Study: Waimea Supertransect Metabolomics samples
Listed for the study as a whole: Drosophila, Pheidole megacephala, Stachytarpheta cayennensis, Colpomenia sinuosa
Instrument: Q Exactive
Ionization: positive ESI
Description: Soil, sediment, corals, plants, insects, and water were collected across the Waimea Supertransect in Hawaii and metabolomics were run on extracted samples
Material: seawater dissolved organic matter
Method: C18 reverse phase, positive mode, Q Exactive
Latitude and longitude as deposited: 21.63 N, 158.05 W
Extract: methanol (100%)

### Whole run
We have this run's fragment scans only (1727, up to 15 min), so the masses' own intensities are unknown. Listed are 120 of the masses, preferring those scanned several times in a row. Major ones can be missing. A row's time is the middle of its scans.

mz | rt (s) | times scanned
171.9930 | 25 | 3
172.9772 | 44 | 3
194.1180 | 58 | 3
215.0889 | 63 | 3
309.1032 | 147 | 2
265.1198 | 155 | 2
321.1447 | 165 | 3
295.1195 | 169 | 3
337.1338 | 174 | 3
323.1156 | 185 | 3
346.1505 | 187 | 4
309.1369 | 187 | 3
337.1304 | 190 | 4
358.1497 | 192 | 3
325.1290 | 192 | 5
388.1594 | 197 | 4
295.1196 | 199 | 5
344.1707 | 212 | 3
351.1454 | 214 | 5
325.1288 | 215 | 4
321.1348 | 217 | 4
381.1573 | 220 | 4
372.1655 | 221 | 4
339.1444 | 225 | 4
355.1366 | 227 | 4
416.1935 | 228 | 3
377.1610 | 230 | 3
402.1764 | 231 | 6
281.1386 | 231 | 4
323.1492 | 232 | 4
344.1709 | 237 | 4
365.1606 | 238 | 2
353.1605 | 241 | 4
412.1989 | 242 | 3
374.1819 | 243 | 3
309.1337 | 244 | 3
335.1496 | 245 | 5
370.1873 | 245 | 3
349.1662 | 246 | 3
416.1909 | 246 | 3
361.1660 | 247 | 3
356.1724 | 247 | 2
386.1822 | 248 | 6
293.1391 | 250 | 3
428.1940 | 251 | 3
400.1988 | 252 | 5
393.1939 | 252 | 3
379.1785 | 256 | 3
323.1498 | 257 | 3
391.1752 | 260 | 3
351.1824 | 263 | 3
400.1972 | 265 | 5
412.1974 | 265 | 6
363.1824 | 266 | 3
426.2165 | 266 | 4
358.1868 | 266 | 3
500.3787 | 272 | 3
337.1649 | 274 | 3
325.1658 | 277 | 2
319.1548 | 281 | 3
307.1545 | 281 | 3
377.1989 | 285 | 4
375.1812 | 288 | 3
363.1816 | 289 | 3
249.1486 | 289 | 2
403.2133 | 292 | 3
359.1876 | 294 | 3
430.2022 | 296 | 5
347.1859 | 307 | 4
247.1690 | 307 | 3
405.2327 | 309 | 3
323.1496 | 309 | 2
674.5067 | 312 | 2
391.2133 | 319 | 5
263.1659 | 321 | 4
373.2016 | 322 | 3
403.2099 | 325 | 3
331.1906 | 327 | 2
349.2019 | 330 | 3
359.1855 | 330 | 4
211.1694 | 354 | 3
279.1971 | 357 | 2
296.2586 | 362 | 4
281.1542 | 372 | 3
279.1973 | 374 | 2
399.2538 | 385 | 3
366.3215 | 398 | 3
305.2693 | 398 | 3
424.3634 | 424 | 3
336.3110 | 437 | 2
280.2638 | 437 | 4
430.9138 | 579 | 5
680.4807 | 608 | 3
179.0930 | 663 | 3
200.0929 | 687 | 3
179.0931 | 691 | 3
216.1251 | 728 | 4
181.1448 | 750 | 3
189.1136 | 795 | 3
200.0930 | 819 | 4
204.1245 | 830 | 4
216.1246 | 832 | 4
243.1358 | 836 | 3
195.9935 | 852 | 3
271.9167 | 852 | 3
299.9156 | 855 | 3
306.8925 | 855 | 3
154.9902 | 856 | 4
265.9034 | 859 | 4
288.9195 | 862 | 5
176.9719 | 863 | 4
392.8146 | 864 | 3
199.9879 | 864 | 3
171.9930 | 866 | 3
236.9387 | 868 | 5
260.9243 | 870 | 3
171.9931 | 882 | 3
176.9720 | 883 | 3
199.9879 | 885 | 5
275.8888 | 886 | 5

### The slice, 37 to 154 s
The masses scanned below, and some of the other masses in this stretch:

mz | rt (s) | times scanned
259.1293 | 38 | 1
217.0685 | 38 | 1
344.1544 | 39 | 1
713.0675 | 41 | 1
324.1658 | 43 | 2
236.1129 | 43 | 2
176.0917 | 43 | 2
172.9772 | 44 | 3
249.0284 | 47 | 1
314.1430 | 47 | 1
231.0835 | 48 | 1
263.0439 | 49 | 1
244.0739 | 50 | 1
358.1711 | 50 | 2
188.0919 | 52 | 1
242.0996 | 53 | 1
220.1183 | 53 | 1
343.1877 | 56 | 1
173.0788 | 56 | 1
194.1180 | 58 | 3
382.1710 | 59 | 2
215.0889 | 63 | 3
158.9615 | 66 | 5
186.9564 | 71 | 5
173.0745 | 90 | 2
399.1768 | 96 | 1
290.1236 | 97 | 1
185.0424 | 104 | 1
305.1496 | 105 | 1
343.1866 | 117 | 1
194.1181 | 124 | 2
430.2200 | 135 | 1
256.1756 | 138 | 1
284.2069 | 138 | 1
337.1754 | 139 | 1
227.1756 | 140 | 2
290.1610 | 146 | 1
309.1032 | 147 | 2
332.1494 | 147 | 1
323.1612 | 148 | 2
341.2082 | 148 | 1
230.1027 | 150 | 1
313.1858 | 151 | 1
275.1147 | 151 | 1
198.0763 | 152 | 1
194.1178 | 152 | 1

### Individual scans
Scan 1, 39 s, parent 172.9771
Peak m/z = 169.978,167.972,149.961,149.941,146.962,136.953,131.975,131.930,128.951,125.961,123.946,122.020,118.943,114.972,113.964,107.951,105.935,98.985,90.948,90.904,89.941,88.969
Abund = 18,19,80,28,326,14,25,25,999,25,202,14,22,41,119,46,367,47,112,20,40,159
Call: Likely inorganic or metal-containing ion.

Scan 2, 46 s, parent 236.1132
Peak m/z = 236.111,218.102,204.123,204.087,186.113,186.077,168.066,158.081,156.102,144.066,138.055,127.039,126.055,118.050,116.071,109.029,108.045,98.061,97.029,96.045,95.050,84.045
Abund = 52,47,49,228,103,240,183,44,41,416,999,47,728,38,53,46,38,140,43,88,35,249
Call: [M+H]+ of C9H17NO6; probably Methyl 2-acetamido-2-deoxy-glucopyranoside, COC1OC(CO)C(O)C(O)C1NC(C)=O or a near isomer. Class: Organooxygen compounds.
Assigned peaks:
  84.045 C4H6NO+
  96.045 C5H6NO+
  97.029 C5H5O2+
  98.061 C5H8NO+
  109.029 C6H5O2+
  116.071 C5H10NO2+
  126.055 C6H8NO2+
  127.039 C6H7O3+
  138.055 C7H8NO2+
  144.066 C6H10NO3+ (C3H8O3 lost)
  156.102 C8H14NO2+ (CH4O4 lost)
  158.081 C7H12NO3+ (C2H6O3 lost)
  168.066 C8H10NO3+
  186.077 C8H12NO4+
  204.087 C8H14NO5+ (CH4O lost)
  218.102 C9H16NO5+ (H2O lost)

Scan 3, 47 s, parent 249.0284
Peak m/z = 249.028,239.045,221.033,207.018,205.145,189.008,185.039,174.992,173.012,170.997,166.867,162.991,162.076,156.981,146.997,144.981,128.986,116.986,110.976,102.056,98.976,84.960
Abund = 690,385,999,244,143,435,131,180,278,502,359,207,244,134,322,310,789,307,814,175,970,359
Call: Reads as calcium adduct ion (CaC7H13O7+).

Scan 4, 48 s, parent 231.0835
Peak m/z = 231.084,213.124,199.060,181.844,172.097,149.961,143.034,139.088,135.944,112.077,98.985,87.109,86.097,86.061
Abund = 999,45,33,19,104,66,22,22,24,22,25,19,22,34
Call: Not annotated.

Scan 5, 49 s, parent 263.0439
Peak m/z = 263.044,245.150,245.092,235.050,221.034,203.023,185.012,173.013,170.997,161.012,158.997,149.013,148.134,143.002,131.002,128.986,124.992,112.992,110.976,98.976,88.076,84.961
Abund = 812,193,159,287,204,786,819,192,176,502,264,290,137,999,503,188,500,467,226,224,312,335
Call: Reads as calcium adduct ion (CaC8H15O7+).

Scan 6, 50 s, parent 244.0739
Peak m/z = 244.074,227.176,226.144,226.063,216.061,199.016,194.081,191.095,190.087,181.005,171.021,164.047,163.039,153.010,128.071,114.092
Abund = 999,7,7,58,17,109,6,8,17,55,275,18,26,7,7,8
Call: Tentative composition C11H15ClNO3+.
Assigned peaks:
  164.047 C6H11ClNO2+ (C5H4O lost)
  171.021 C8H8ClO2+ (C3H7NO lost)
  181.005 C9H6ClO2+
  190.087 C11H12NO2+
  199.016 C9H8ClO3+ (C2H7N lost)
  226.063 C11H13ClNO2+ (H2O lost)
  244.074 C11H15ClNO3+ precursor

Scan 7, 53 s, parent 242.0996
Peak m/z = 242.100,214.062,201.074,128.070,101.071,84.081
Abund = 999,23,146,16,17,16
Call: Tentative composition C9H17NNaO5+. A better scan would help confirm this.
Assigned peaks:
  84.081 C5H10N+
  128.070 C6H10NO2+
  201.074 C7H14NaO5+ (C2H3N lost)
  242.100 C9H17NNaO5+ precursor

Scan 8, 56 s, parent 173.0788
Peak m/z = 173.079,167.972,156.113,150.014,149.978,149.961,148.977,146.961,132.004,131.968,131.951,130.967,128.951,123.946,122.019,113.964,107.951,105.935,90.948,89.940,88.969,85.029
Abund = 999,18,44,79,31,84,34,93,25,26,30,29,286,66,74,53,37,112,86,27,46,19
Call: Likely inorganic or metal-containing ion. A better scan would help confirm this.

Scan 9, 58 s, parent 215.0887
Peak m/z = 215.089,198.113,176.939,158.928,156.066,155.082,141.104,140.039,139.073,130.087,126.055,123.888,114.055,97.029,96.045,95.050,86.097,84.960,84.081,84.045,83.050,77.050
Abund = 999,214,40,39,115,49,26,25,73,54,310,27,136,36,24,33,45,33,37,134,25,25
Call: No confident match or formula.

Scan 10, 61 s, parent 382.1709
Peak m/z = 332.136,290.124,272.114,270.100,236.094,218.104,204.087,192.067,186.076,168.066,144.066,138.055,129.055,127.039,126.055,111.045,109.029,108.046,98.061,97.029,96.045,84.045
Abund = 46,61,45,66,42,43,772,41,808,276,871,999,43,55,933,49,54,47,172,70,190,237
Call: Likely formula C15H27NO10 ([M+H]+, ion C15H28NO10+). Class: Organooxygen compounds.
Assigned peaks:
  84.045 C4H6NO+
  96.045 C5H6NO+
  97.029 C5H5O2+
  98.061 C5H8NO+
  108.046 C6H6NO+
  109.029 C6H5O2+
  111.045 C6H7O2+
  126.055 C6H8NO2+
  127.039 C6H7O3+
  129.055 C6H9O3+
  138.055 C7H8NO2+
  144.066 C6H10NO3+
  168.066 C8H10NO3+
  186.076 C8H12NO4+
  192.067 C10H10NO3+
  204.087 C8H14NO5+
  218.104 C9H16NO5+
  236.094 C12H14NO4+
  270.100 C12H16NO6+
  272.114 C12H18NO6+
  290.124 C12H20NO7+ (C3H8O3 lost)
  332.136 C14H22NO8+

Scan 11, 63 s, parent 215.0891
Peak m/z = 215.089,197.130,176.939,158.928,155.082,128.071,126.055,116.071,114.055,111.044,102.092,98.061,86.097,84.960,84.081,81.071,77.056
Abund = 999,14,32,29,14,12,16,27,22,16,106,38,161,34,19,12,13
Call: By mass alone: 98.061 C5H8NO+, 84.081 C5H10N+.

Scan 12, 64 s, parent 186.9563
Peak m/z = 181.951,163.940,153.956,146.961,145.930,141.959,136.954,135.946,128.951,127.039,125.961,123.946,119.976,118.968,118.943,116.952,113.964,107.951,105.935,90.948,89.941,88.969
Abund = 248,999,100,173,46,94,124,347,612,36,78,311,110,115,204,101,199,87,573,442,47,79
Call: Likely inorganic or metal-containing ion.

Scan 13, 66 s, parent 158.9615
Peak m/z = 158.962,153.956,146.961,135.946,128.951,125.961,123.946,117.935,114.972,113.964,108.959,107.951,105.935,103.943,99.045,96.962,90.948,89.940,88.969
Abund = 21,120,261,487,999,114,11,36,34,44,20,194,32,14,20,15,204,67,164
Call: Likely salt cluster ion.

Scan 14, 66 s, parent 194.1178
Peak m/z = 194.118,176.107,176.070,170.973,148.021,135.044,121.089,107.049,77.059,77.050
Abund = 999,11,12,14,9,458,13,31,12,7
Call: Composition C11H16NO2+; not identified further.
Assigned peaks:
  107.049 C7H7O+ (C4H9NO lost)
  135.044 C8H7O2+ (C3H9N lost)
  194.118 C11H16NO2+ precursor

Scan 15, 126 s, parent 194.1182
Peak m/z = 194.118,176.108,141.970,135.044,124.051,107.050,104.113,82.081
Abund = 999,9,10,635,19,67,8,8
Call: Composition C11H16NO2+; not identified further.
Assigned peaks:
  107.050 C7H7O+ (C4H9NO lost)
  135.044 C8H7O2+ (C3H9N lost)
  194.118 C11H16NO2+ precursor

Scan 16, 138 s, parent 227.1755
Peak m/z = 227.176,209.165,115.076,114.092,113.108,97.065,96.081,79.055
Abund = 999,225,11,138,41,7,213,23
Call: Composition C12H23N2O2+; not identified further.
Assigned peaks:
  79.055 C6H7+
  96.081 C6H10N+
  113.108 C6H13N2+
  114.092 C6H12NO+
  115.076 C6H11O2+
  209.165 C12H21N2O+ (H2O lost)
  227.176 C12H23N2O2+ precursor

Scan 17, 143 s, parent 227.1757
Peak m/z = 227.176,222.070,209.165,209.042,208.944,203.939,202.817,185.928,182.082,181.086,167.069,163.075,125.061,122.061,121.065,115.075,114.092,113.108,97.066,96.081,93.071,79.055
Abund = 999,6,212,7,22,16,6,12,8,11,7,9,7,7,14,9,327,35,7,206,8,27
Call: Composition C12H23N2O2+; not identified further.
Assigned peaks:
  79.055 C6H7+
  96.081 C6H10N+
  113.108 C6H13N2+
  114.092 C6H12NO+
  121.065 C8H9O+
  209.165 C12H21N2O+ (H2O lost)
  227.176 C12H23N2O2+ precursor

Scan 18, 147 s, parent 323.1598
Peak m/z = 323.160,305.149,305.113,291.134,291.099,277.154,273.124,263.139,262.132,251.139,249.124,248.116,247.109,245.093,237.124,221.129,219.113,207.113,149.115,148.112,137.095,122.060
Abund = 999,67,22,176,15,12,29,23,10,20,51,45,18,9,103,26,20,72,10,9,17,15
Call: Tentative composition C16H23N2O5+.
Assigned peaks:
  122.060 C7H8NO+
  148.112 C10H14N+
  207.113 C11H15N2O2+
  219.113 C12H15N2O2+
  221.129 C12H17N2O2+
  237.124 C12H17N2O3+ (C4H6O2 lost)
  245.093 C13H13N2O3+
  247.109 C13H15N2O3+ (C3H8O2 lost)
  248.116 C13H16N2O3+•
  249.124 C13H17N2O3+ (C3H6O2 lost)
  251.139 C13H19N2O3+ (C3H4O2 lost)
  263.139 C14H19N2O3+ (C2H4O2 lost)
  273.124 C15H17N2O3+
  291.134 C15H19N2O4+ (CH4O lost)
  305.149 C16H21N2O4+ (H2O lost)
  323.160 C16H23N2O5+ precursor

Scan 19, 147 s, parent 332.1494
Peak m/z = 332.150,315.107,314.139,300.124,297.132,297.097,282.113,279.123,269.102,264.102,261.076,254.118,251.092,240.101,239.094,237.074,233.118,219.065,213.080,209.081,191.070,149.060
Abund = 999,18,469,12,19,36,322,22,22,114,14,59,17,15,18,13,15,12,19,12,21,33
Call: Likely formula C18H21NO5 ([M+H]+, ion C18H22NO5+).
Structure candidates for C18H21NO5 [M+H]+, most likely first:
  Pretazettine, COC1C=CC23c4cc5c(cc4C(O)OC2CN(C)C3C1)OCO5: 12%
  Tazettine, COC1C=CC23c4cc5c(cc4COC2(O)CN(C)C3C1)OCO5: 4%
  COC1=CC23CCCN2CC(O)c2cc4c(cc2C3C1O)OCO4: 4%
  none of these: 80%
Assigned peaks:
  149.060 C9H9O2+
  191.070 C11H11O3+
  254.118 C16H16NO2+ (C2H6O3 lost)
  264.102 C17H14NO2+
  279.123 C15H19O5+ (C3H3N lost)
  282.113 C17H16NO3+
  314.139 C18H20NO4+ (H2O lost)
  332.150 C18H22NO5+ precursor

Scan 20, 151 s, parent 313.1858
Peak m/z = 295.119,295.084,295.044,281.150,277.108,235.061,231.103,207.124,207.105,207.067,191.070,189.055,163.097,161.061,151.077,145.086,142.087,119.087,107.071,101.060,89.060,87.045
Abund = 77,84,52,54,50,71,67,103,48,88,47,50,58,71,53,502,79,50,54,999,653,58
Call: Likely formula C13H28O8 ([M+H]+, ion C13H29O8+).
Assigned peaks:
  87.045 C4H7O2+
  89.060 C4H9O2+
  101.060 C5H9O2+
  107.071 C4H11O3+
  119.087 C9H11+
  145.086 C7H13O3+
  151.077 C9H11O2+
  161.061 C10H9O2+
  163.097 C7H15O4+
  207.124 C9H19O5+

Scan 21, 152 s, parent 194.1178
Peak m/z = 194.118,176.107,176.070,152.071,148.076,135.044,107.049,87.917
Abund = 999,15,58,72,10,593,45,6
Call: Composition C11H16NO2+; not identified further.
Assigned peaks:
  107.049 C7H7O+ (C4H9NO lost)
  135.044 C8H7O2+ (C3H9N lost)
  152.071 C8H10NO2+ (C3H6 lost)
  194.118 C11H16NO2+ precursor

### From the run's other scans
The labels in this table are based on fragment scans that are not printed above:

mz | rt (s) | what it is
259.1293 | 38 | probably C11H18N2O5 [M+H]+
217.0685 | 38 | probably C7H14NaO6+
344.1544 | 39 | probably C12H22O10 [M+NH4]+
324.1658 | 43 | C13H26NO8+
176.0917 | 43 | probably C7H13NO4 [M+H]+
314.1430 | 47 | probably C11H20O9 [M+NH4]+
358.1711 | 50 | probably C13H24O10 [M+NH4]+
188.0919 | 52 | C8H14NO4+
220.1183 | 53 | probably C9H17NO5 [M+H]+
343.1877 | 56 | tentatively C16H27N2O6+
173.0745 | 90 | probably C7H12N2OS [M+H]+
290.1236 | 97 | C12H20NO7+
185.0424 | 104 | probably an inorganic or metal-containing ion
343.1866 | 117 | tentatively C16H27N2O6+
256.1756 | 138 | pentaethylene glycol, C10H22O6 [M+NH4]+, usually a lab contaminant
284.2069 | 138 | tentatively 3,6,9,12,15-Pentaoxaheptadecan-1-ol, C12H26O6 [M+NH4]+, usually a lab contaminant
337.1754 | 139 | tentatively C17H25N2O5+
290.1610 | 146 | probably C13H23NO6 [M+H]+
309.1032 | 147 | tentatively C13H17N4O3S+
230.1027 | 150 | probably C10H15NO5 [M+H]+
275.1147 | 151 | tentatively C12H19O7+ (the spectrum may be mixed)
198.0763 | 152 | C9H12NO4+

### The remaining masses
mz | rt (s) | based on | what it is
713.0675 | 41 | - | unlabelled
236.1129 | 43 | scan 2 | likely Methyl 2-acetamido-2-deoxy-glucopyranoside or an isomer, C9H17NO6 [M+H]+
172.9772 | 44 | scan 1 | probably an inorganic or metal-containing ion
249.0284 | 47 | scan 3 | probably a calcium adduct ion
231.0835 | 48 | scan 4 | unlabelled
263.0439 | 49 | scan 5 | probably a calcium adduct ion
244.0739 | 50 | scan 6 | tentatively C11H15ClNO3+
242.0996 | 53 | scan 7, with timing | probably [M+Na]+ of the molecule that gives 220.1183 (C9H17NO5)
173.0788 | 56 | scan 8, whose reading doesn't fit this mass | unlabelled
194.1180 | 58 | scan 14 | C11H16NO2+
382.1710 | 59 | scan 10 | probably C15H27NO10 [M+H]+
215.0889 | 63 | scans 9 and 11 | unlabelled
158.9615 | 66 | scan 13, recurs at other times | probably a salt cluster ion (perhaps background, or a peak's tail)
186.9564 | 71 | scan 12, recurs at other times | probably an inorganic or metal-containing ion (perhaps background, or a peak's tail)
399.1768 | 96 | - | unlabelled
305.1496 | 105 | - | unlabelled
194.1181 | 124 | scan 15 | C11H16NO2+
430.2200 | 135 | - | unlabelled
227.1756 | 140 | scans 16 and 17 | C12H23N2O2+
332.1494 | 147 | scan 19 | probably C18H21NO5 [M+H]+
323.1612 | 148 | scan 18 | tentatively C16H23N2O5+
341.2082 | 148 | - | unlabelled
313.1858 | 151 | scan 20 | probably C13H28O8 [M+H]+
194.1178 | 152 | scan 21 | C11H16NO2+

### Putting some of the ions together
- At 53 s, 2 masses probably come from one molecule, C9H17NO5: 220.1183 [M+H]+ and 242.0996 [M+Na]+.